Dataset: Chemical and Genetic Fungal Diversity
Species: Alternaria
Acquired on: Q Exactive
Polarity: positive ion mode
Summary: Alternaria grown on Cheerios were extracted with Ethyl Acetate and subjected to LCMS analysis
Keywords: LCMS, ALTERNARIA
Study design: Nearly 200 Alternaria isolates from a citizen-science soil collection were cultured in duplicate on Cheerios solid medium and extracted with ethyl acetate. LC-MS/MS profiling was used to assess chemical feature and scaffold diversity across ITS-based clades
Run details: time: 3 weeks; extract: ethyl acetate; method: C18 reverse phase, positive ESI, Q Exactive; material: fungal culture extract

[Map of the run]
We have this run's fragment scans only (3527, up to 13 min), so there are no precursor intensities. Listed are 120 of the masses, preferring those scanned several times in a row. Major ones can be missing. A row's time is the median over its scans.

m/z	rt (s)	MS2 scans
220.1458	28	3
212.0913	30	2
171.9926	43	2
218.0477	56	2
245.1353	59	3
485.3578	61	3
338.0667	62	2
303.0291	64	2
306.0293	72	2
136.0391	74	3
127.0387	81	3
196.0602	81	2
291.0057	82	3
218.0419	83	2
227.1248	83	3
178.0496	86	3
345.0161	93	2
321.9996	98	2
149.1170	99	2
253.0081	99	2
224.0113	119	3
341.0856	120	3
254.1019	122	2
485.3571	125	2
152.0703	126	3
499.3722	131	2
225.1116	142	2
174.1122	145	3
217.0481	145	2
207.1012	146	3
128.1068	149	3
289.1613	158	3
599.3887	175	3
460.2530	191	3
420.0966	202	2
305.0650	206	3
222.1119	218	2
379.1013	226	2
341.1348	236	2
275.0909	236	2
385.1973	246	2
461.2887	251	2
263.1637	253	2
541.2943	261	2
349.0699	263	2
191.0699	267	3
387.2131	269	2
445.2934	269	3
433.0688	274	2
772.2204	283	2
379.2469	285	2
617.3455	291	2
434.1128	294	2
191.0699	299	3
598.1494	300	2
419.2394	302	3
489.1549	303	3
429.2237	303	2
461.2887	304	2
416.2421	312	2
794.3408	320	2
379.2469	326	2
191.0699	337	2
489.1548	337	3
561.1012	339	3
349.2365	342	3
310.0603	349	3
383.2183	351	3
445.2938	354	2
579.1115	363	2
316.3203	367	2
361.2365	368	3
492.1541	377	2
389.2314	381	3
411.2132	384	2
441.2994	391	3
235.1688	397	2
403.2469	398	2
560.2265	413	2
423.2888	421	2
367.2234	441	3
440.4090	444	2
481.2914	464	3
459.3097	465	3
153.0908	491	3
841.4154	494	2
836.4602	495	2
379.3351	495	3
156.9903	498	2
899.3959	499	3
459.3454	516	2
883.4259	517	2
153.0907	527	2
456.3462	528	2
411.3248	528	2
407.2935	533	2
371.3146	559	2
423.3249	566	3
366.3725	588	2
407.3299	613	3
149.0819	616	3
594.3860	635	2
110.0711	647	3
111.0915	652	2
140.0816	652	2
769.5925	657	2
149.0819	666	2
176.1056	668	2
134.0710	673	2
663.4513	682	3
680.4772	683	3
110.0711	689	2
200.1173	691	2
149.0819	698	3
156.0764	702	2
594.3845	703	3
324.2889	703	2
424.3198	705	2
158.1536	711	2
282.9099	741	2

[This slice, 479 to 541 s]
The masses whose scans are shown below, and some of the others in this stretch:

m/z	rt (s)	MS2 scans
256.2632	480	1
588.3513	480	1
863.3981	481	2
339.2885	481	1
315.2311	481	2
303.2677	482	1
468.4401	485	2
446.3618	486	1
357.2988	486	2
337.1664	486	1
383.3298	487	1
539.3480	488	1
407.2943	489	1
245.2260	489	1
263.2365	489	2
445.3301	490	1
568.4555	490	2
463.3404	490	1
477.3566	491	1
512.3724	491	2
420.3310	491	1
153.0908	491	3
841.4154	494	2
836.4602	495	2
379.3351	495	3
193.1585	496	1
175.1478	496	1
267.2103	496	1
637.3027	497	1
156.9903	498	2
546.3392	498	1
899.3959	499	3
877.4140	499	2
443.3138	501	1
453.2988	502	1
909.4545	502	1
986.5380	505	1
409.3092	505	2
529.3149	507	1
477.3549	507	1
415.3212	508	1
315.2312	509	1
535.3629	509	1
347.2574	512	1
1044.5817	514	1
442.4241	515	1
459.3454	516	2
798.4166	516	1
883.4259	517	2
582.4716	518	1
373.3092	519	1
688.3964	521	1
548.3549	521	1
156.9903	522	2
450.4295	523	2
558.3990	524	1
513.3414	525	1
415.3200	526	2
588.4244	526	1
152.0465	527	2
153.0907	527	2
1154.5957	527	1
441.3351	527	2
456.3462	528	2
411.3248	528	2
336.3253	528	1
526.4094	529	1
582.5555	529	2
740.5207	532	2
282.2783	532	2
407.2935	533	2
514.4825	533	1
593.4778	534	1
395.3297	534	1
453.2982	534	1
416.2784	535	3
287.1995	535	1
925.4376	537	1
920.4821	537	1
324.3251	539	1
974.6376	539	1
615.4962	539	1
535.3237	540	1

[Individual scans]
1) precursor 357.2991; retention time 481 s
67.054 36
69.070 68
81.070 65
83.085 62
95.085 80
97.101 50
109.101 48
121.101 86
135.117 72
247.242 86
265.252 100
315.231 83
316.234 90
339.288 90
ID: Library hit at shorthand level: MG 18:1 | C21H40O4 | [M+H]+. Compound class: monoacylglycerol.
Peaks: 67.054 C5H7+ | 69.070 C5H9+ | 81.070 C6H9+ | 83.085 C6H11+ | 95.085 C7H11+ | 97.101 C7H13+ | 109.101 C8H13+ | 121.101 C9H13+ | 135.117 C10H15+ | 247.242 C18H31+ | 265.252 C18H33O+ (loss of C3H8O3) | 339.288 C21H39O3+ (loss of H2O)

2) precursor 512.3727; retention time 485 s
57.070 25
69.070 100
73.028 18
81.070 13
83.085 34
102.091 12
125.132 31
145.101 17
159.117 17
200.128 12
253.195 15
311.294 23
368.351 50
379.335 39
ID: Best ion formula, uncertain: C32H50NO4+. Confidence 0.60.
Peaks: 57.070 C4H9+ | 69.070 C5H9+ | 73.028 C3H5O2+ | 81.070 C6H9+ | 83.085 C6H11+ | 102.091 C5H12NO+ | 125.132 C9H17+ | 145.101 C11H13+ | 159.117 C12H15+ | 200.128 C10H18NO3+ | 253.195 C19H25+ | 311.294 C20H39O2+ | 379.335 C28H43+

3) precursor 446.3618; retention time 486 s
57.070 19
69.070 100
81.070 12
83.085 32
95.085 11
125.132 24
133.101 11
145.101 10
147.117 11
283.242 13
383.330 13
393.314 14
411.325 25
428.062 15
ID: C28H48NO3+; most likely C28H44O3 as [M+NH4]+. No structure assigned. Confidence 0.98.
Peaks: 57.070 C4H9+ | 69.070 C5H9+ | 81.070 C6H9+ | 83.085 C6H11+ | 95.085 C7H11+ | 125.132 C9H17+ | 133.101 C10H13+ | 145.101 C11H13+ | 147.117 C11H15+ | 283.242 C21H31+ | 383.330 C27H43O+ (loss of CH5NO2) | 393.314 C28H41O+ (loss of 2 H2O + NH3) | 411.325 C28H43O2+ (loss of H2O + NH3)

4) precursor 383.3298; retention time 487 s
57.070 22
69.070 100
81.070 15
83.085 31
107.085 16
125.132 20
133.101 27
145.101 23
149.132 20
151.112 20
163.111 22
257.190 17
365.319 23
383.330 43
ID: The ion is C27H43O+. Confidence 1.00.
Peaks: 57.070 C4H9+ | 69.070 C5H9+ | 81.070 C6H9+ | 83.085 C6H11+ | 107.085 C8H11+ | 125.132 C9H17+ | 133.101 C10H13+ | 145.101 C11H13+ | 149.132 C11H17+ | 151.112 C10H15O+ | 163.111 C11H15O+ | 257.190 C18H25O+ | 365.319 C27H41+ (loss of H2O) | 383.330 C27H43O+ (precursor)

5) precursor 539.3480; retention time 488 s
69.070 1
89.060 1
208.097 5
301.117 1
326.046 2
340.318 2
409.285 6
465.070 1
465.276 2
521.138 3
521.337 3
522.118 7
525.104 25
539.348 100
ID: Mass differences fit H2O to 521.337. Low-mass fragments fit 89.060 C4H9O2+. No formula scored well. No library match.

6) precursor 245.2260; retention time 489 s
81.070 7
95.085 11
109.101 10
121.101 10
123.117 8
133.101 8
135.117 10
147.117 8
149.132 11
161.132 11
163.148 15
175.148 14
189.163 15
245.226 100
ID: The ion is C18H29+. Confidence 1.00.
Peaks: 81.070 C6H9+ | 95.085 C7H11+ | 109.101 C8H13+ | 121.101 C9H13+ | 123.117 C9H15+ | 133.101 C10H13+ | 135.117 C10H15+ | 147.117 C11H15+ (loss of C7H14) | 149.132 C11H17+ (loss of C7H12) | 161.132 C12H17+ (loss of C6H12) | 163.148 C12H19+ (loss of C6H10) | 175.148 C13H19+ (loss of C5H10) | 189.163 C14H21+ (loss of C4H8) | 245.226 C18H29+ (precursor)

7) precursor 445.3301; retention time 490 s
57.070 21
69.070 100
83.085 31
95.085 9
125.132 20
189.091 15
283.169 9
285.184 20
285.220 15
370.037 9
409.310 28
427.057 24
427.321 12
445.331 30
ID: The ion is C28H45O4+. Confidence 1.00.
Peaks: 57.070 C4H9+ | 69.070 C5H9+ | 83.085 C6H11+ | 95.085 C7H11+ | 125.132 C9H17+ | 189.091 C12H13O2+ | 285.184 C19H25O2+ | 285.220 C20H29O+ | 409.310 C28H41O2+ (loss of 2 H2O) | 427.321 C28H43O3+ (loss of H2O) | 445.331 C28H45O4+ (precursor)

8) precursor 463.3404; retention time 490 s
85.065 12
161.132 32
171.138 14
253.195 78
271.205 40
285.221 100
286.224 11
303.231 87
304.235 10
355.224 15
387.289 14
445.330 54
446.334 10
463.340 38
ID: The ion is C28H47O5+. Confidence 1.00.
Peaks: 85.065 C5H9O+ | 161.132 C12H17+ | 171.138 C10H19O2+ | 253.195 C19H25+ | 271.205 C19H27O+ | 285.221 C20H29O+ | 303.231 C20H31O2+ | 387.289 C25H39O3+ (loss of C3H8O2) | 445.330 C28H45O4+ (loss of H2O) | 463.340 C28H47O5+ (precursor)

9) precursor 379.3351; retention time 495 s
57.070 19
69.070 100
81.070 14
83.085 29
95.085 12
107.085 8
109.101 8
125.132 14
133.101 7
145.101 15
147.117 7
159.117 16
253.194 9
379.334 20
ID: The ion is C28H43+. Confidence 1.00. Class: Steroids and steroid derivatives.
Peaks: 57.070 C4H9+ | 69.070 C5H9+ | 81.070 C6H9+ | 83.085 C6H11+ | 95.085 C7H11+ | 107.085 C8H11+ | 109.101 C8H13+ | 125.132 C9H17+ | 133.101 C10H13+ | 145.101 C11H13+ | 147.117 C11H15+ | 159.117 C12H15+ | 253.194 C19H25+ | 379.334 C28H43+ (precursor)
Structure candidates, most likely first: 0.26 Ergosterol, CC(C)C(C)C=CC(C)C1CCC2C3=CC=C4CC(O)CCC4(C)C3CCC21C as [M+H-H2O]+ | 0.08 CC(C)C(C)C=CC(C)C1CCC2C3C(O)C=C4CC(O)CCC4(C)C3CCC12C as [M+H-2H2O]+ | 0.04 CC1=C(C=CC2=CCCC3(C)C2CCC3C(C)C=CC(C)C(C)C)CC(O)CC1 as [M+H-H2O]+ | 0.03 ergosta-7,22-diene-3beta,6beta-diol, CC(C)C(C)C=CC(C)C1CCC2C3=CC(O)C4CC(O)CCC4(C)C3CCC21C as [M+H-2H2O]+ | 0.59 something else

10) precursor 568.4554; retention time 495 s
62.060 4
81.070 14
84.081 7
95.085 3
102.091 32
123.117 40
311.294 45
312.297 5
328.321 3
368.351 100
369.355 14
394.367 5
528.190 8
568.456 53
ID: C33H62NO6+; most likely C33H61NO6 as [M+H]+. No structure assigned. Confidence 0.96. Class: Fatty Acyls.
Peaks: 62.060 C2H8NO+ | 81.070 C6H9+ | 84.081 C5H10N+ | 102.091 C5H12NO+ | 123.117 C9H15+ | 311.294 C20H39O2+ | 368.351 C23H46NO2+ | 394.367 C25H48NO2+ | 568.456 C33H62NO6+ (precursor)
Structure candidates for C33H61NO6 [M+H]+, most likely first: 0.22 CCCCCCCCCCCCCCCCCC(=O)OCCN1C(C)(C)CC(OC(=O)CCC(=O)O)CC1(C)C (in silico) | 0.78 something else

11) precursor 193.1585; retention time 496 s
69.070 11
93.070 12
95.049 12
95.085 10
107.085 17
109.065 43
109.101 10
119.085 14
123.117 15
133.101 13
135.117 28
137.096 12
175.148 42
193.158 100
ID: The ion is C13H21O+. Confidence 1.00.
Peaks: 69.070 C5H9+ | 93.070 C7H9+ | 95.049 C6H7O+ (loss of C7H14) | 95.085 C7H11+ (loss of C6H10O) | 107.085 C8H11+ (loss of C5H10O) | 109.065 C7H9O+ (loss of C6H12) | 109.101 C8H13+ (loss of C5H8O) | 119.085 C9H11+ (loss of C4H10O) | 123.117 C9H15+ (loss of C4H6O) | 133.101 C10H13+ (loss of C3H8O) | 135.117 C10H15+ (loss of C3H6O) | 137.096 C9H13O+ (loss of C4H8) | 175.148 C13H19+ (loss of H2O) | 193.158 C13H21O+ (precursor)
Structure candidates for C13H20O [M+H]+, most likely first: 0.39 Ionone, CC(=O)C=CC1C(C)=CCCC1(C)C | 0.10 pseudoionone, CC(=O)C=CC=C(C)CCC=C(C)C | 0.04 7-methyl-4-propan-2-yl-1,3,3a,4,5,7a-hexahydroinden-2-one, CC1=CCC(C(C)C)C2CC(=O)CC12 | 0.47 something else

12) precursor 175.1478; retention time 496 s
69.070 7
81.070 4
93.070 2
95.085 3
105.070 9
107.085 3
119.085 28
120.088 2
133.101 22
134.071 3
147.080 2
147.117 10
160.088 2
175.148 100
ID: The ion is C13H19+. Confidence 1.00.
Peaks: 69.070 C5H9+ | 81.070 C6H9+ (loss of C7H10) | 93.070 C7H9+ (loss of C6H10) | 95.085 C7H11+ (loss of C6H8) | 105.070 C8H9+ (loss of C5H10) | 107.085 C8H11+ (loss of C5H8) | 119.085 C9H11+ (loss of C4H8) | 133.101 C10H13+ (loss of C3H6) | 147.117 C11H15+ (loss of C2H4) | 175.148 C13H19+ (precursor)
Structure candidates for C13H20O [M+H-H2O]+, most likely first: 0.12 2,5,5-trimethyl-1,3,6,7-tetrahydronaphthalen-2-ol, CC1(O)CC=C2C(=CCCC2(C)C)C1 | 0.03 CC1=CC2=CC(O)CC(C)(C)C2CC1 (in silico) | 0.85 something else

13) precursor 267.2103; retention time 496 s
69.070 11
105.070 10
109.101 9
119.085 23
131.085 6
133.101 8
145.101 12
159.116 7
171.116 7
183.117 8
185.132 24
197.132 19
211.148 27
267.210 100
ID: The ion is C20H27+. Confidence 1.00.
Peaks: 69.070 C5H9+ | 105.070 C8H9+ | 109.101 C8H13+ | 119.085 C9H11+ | 131.085 C10H11+ | 133.101 C10H13+ | 145.101 C11H13+ | 159.116 C12H15+ | 171.116 C13H15+ (loss of C7H12) | 183.117 C14H15+ (loss of C6H12) | 185.132 C14H17+ (loss of C6H10) | 197.132 C15H17+ (loss of C5H10) | 211.148 C16H19+ (loss of C4H8) | 267.210 C20H27+ (precursor)

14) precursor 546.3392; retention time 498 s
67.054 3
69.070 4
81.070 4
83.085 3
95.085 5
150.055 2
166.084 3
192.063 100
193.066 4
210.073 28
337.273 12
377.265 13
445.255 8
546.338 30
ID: C29H49NNaO7+; most likely C29H49NO7 as [M+Na]+. No structure assigned. Confidence 0.95.
Peaks: 69.070 C5H9+ | 81.070 C6H9+ | 95.085 C7H11+ | 192.063 C8H11NNaO3+ | 210.073 C8H13NNaO4+ | 337.273 C21H37O3+ | 377.265 C21H38NaO4+ | 445.255 C24H38NaO6+ | 546.338 C29H49NNaO7+ (precursor)

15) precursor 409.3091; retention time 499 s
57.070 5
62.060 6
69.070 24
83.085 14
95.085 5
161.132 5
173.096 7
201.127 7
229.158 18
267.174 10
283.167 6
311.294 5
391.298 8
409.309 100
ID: The ion is C28H41O2+. Confidence 0.94.
Peaks: 57.070 C4H9+ | 69.070 C5H9+ | 83.085 C6H11+ | 95.085 C7H11+ | 161.132 C12H17+ | 173.096 C12H13O+ | 201.127 C14H17O+ | 229.158 C16H21O+ | 267.174 C19H23O+ | 391.298 C28H39O+ (loss of H2O) | 409.309 C28H41O2+ (precursor)

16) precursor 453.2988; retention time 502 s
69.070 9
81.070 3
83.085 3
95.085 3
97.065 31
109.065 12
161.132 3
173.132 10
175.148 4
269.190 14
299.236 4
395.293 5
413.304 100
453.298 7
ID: Best ion formula, uncertain: C29H41O4+. Confidence 0.81.
Peaks: 69.070 C5H9+ | 97.065 C6H9O+ | 109.065 C7H9O+ | 173.132 C13H17+ | 175.148 C13H19+ | 269.190 C19H25O+ | 395.293 C27H39O2+ (loss of C2H2O2) | 453.298 C29H41O4+ (precursor)

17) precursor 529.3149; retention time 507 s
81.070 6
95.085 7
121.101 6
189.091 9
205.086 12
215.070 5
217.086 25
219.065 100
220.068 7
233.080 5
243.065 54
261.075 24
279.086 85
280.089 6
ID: Best ion formula, uncertain: C31H45O7+. Confidence 0.87.
Peaks: 81.070 C6H9+ | 95.085 C7H11+ | 121.101 C9H13+ | 189.091 C12H13O2+ | 205.086 C12H13O3+ | 215.070 C13H11O3+ | 217.086 C13H13O3+ | 219.065 C12H11O4+ | 233.080 C13H13O4+ | 243.065 C14H11O4+ | 261.075 C14H13O5+ | 279.086 C14H15O6+
Structure candidates for C31H44O7 [M+H]+, most likely first: 0.11 Milbemycin A3, CC1=CCC2CC(CC3(CCC(C)C(C)O3)O2)OC(=O)C2C=C(C)C(O)C3OCC(=CC=CC(C)C1)C23O | 0.89 something else

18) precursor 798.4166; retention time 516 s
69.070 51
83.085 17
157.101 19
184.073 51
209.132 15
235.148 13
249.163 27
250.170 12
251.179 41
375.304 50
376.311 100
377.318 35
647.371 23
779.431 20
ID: Low-mass fragments fit 157.101 C12H13+, 83.085 C6H11+, 69.070 C5H9+. No formula scored well. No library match.

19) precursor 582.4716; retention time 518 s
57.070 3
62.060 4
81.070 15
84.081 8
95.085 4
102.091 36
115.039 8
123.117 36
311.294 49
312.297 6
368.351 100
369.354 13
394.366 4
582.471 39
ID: The ion is C34H64NO6+. Confidence 0.93.
Peaks: 62.060 C2H8NO+ | 81.070 C6H9+ | 84.081 C5H10N+ | 102.091 C5H12NO+ | 115.039 C5H7O3+ | 123.117 C9H15+ | 311.294 C20H39O2+ | 368.351 C23H46NO2+ | 394.366 C25H48NO2+ | 582.471 C34H64NO6+ (precursor)

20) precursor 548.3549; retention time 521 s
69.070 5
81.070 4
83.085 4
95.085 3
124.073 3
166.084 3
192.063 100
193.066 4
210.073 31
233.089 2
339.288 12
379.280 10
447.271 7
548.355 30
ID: C29H51NNaO7+; most likely C29H51NO7 as [M+Na]+. No structure assigned. Confidence 0.94.
Peaks: 69.070 C5H9+ | 81.070 C6H9+ | 83.085 C6H11+ | 192.063 C8H11NNaO3+ | 210.073 C8H13NNaO4+ | 339.288 C21H39O3+ | 379.280 C21H40NaO4+ | 447.271 C24H40NaO6+ | 548.355 C29H51NNaO7+ (precursor)

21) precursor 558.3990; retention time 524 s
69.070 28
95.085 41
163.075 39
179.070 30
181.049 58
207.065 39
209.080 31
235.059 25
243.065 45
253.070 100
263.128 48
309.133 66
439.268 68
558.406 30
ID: C30H56NO8+; most likely C30H52O8 as [M+NH4]+. No structure assigned. Confidence 0.91. Class: Carboxylic acids and derivatives.
Peaks: 69.070 C5H9+ | 95.085 C7H11+ | 163.075 C10H11O2+ | 179.070 C10H11O3+ | 181.049 C9H9O4+ | 207.065 C11H11O4+ | 209.080 C11H13O4+ | 235.059 C12H11O5+ | 243.065 C14H11O4+ | 253.070 C12H13O6+ | 263.128 C15H19O4+ | 558.406 C30H56NO8+ (precursor)

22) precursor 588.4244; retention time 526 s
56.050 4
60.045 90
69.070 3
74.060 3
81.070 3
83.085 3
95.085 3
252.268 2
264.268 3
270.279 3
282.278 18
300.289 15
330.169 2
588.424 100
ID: Best ion formula, uncertain: C35H58NO6+. Confidence 0.81.
Peaks: 56.050 C3H6N+ | 60.045 C2H6NO+ | 282.278 C18H36NO+ | 300.289 C18H38NO2+ | 588.424 C35H58NO6+ (precursor)

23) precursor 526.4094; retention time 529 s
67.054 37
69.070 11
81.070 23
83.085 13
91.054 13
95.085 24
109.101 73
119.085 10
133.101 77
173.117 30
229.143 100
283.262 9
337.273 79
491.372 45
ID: The ion is C30H56NO6+. Confidence 0.99.
Peaks: 67.054 C5H7+ | 69.070 C5H9+ | 81.070 C6H9+ | 83.085 C6H11+ | 91.054 C7H7+ | 95.085 C7H11+ | 109.101 C8H13+ | 119.085 C9H11+ | 133.101 C10H13+ | 173.117 C9H17O3+ | 229.143 C12H21O4+ | 283.262 C18H35O2+ | 337.273 C21H37O3+ | 491.372 C30H51O5+ (loss of H2O + NH3)

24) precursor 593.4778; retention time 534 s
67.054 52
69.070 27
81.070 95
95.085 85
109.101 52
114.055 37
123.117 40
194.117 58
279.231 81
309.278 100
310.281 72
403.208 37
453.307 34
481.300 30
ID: The ion is C36H65O6+. Confidence 0.94.
Peaks: 67.054 C5H7+ | 69.070 C5H9+ | 81.070 C6H9+ | 95.085 C7H11+ | 109.101 C8H13+ | 123.117 C9H15+ | 279.231 C18H31O2+ | 309.278 C20H37O2+

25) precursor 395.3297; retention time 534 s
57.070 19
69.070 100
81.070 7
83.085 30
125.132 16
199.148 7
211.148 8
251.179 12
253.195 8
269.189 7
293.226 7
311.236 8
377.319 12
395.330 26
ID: The ion is C28H43O+. Confidence 1.00. Class: Steroids and steroid derivatives.
Peaks: 57.070 C4H9+ | 69.070 C5H9+ | 81.070 C6H9+ | 83.085 C6H11+ | 125.132 C9H17+ | 199.148 C15H19+ | 211.148 C16H19+ | 251.179 C19H23+ | 253.195 C19H25+ | 269.189 C19H25O+ | 293.226 C22H29+ | 311.236 C22H31O+ (loss of C6H12) | 377.319 C28H41+ (loss of H2O) | 395.330 C28H43O+ (precursor)

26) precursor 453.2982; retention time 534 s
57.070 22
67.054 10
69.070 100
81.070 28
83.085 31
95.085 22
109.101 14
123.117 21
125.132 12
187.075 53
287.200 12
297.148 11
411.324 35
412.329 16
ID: Low-mass fragments fit 125.132 C9H17+, 123.117 C9H15+, 109.101 C8H13+, 95.085 C7H11+, 83.085 C6H11+, 81.070 C6H9+, 69.070 C5H9+, 67.054 C5H7+, 57.070 C4H9+. No formula scored well. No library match.

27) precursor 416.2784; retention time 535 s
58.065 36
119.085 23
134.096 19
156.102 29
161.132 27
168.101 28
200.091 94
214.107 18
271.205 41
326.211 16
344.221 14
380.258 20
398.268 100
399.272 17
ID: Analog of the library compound (CCC(C)c1c(O)c(C(=O)C2C3C(C)CC(C)CC3C=CC2C2(C)OC2C)c(O)n1C); mass difference -14.0157, -CH2. (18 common, 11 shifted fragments) So [M+H]+ of C25H37NO4. The scaffold is a hypothesis.
Peaks: 119.085 C9H11+ | 156.102 C8H14NO2+ | 161.132 C12H17+ | 168.101 C9H14NO2+ | 200.091 C9H14NO4+ | 214.107 C10H16NO4+ | 326.211 C21H28NO2+ (loss of C4H10O2) | 344.221 C21H30NO3+ (loss of C4H8O) | 380.258 C25H34NO2+ (loss of 2 H2O) | 398.268 C25H36NO3+ (loss of H2O)

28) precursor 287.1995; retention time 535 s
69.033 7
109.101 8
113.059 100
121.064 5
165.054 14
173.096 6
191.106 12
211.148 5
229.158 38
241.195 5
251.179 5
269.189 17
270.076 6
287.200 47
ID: The ion is C19H27O2+. Confidence 1.00.
Peaks: 69.033 C4H5O+ | 109.101 C8H13+ | 113.059 C6H9O2+ | 121.064 C8H9O+ | 173.096 C12H13O+ | 191.106 C12H15O2+ (loss of C7H12) | 211.148 C16H19+ (loss of C3H8O2) | 229.158 C16H21O+ (loss of C3H6O) | 241.195 C18H25+ (loss of CH2O2) | 251.179 C19H23+ (loss of 2 H2O) | 269.189 C19H25O+ (loss of H2O) | 287.200 C19H27O2+ (precursor)

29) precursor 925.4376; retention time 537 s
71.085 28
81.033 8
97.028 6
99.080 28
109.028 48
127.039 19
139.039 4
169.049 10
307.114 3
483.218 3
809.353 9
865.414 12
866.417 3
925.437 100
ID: C44H70NaO19+; most likely C44H70O19 as [M+Na]+. No structure assigned. Confidence 0.91.
Peaks: 71.085 C5H11+ | 81.033 C5H5O+ | 97.028 C5H5O2+ | 99.080 C6H11O+ | 109.028 C6H5O2+ | 127.039 C6H7O3+ | 139.039 C7H7O3+ | 169.049 C8H9O4+ | 307.114 C14H20NaO6+ | 483.218 C22H36NaO10+ | 809.353 C38H58NaO17+ | 925.437 C44H70NaO19+ (precursor)

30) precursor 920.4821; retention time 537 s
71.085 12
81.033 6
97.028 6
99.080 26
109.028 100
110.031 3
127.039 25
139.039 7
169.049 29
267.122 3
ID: Elutes with scan 29, and the two masses fit one molecule, C44H70O19, as [M+Na]+ there and [M+NH4]+ here. The ion is then C44H74NO19+.
Peaks: 71.085 C5H11+ | 81.033 C5H5O+ | 97.028 C5H5O2+ | 99.080 C6H11O+ | 109.028 C6H5O2+ | 127.039 C6H7O3+ | 139.039 C7H7O3+ | 169.049 C8H9O4+

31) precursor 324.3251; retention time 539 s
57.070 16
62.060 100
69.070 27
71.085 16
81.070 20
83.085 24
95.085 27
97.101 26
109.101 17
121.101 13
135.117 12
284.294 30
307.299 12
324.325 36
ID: The ion is C21H42NO+. Confidence 0.99.
Peaks: 57.070 C4H9+ | 62.060 C2H8NO+ | 69.070 C5H9+ | 71.085 C5H11+ | 81.070 C6H9+ | 83.085 C6H11+ | 95.085 C7H11+ | 97.101 C7H13+ | 109.101 C8H13+ | 121.101 C9H13+ | 135.117 C10H15+ | 284.294 C18H38NO+ (loss of C3H4) | 307.299 C21H39O+ (loss of NH3) | 324.325 C21H42NO+ (precursor)

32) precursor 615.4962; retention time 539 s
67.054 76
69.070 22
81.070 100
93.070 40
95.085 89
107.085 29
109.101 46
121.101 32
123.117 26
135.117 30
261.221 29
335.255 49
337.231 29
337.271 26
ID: The ion is C39H67O5+. Confidence 0.98.
Peaks: 67.054 C5H7+ | 69.070 C5H9+ | 81.070 C6H9+ | 93.070 C7H9+ | 95.085 C7H11+ | 107.085 C8H11+ | 109.101 C8H13+ | 121.101 C9H13+ | 123.117 C9H15+ | 135.117 C10H15+ | 261.221 C18H29O+

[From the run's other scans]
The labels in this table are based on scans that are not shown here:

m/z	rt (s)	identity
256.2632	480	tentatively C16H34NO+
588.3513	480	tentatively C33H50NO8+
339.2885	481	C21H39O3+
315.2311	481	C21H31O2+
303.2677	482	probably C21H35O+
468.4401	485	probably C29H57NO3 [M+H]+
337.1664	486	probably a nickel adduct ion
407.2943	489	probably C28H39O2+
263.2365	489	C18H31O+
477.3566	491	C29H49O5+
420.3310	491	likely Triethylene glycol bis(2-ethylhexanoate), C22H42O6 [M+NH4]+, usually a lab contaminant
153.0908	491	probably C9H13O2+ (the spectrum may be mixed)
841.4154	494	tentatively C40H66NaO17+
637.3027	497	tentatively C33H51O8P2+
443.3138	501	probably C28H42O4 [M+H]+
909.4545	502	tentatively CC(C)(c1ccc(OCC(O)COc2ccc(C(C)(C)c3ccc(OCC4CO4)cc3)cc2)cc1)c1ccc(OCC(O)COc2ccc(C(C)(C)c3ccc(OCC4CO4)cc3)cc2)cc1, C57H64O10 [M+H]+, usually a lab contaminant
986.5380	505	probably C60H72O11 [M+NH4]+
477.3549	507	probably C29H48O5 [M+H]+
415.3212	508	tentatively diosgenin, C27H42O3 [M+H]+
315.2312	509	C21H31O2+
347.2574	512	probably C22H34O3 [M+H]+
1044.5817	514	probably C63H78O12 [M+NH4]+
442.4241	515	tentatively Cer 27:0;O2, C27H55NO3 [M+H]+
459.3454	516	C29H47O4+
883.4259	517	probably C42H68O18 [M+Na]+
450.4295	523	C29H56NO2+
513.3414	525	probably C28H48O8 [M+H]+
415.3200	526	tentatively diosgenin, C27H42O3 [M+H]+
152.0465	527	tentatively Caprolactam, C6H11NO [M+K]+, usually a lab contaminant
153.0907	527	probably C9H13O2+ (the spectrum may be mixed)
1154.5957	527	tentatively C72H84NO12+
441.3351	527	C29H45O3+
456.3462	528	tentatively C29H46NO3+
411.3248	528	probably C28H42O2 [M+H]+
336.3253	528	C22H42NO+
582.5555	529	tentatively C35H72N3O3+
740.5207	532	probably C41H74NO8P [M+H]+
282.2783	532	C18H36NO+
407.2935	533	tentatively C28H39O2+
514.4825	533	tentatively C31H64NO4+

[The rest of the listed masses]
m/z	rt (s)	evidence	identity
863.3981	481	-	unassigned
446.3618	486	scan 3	probably C28H44O3 [M+NH4]+
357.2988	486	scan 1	putatively MG 18:1, C21H40O4 [M+H]+
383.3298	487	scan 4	C27H43O+
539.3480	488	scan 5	unassigned
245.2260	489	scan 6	C18H29+
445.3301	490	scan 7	C28H45O4+
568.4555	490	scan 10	probably C33H61NO6 [M+H]+
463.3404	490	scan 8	C28H47O5+
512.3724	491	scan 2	tentatively C32H50NO4+
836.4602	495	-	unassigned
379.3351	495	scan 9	C28H43+
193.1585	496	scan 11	C13H21O+
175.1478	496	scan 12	C13H19+
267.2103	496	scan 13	C20H27+
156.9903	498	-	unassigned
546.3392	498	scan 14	probably C29H49NO7 [M+Na]+
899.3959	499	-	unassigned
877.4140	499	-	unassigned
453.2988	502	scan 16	tentatively C29H41O4+
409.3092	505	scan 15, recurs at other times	C28H41O2+ (perhaps background, or a peak's tail)
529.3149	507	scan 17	tentatively C31H45O7+
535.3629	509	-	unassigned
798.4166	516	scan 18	unassigned
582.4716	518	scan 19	C34H64NO6+
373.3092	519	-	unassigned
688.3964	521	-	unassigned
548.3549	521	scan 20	probably C29H51NO7 [M+Na]+
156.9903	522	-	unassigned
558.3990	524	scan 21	probably C30H52O8 [M+NH4]+
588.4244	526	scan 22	tentatively C35H58NO6+
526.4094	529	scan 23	C30H56NO6+
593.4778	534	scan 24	C36H65O6+
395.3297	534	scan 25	C28H43O+
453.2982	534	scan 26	unassigned
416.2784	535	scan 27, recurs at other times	probably C25H37NO4 [M+H]+ (perhaps background, or a peak's tail)
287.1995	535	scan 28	C19H27O2+
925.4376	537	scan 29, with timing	probably [M+Na]+ of the molecule that gives 920.4821 (C44H70O19)
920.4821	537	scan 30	probably C44H70O19 [M+NH4]+
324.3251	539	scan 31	C21H42NO+
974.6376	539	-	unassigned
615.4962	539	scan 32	C39H67O5+
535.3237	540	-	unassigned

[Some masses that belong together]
- At 537 s, 2 masses probably come from one molecule, C44H70O19: 920.4821 [M+NH4]+ and 925.4376 [M+Na]+.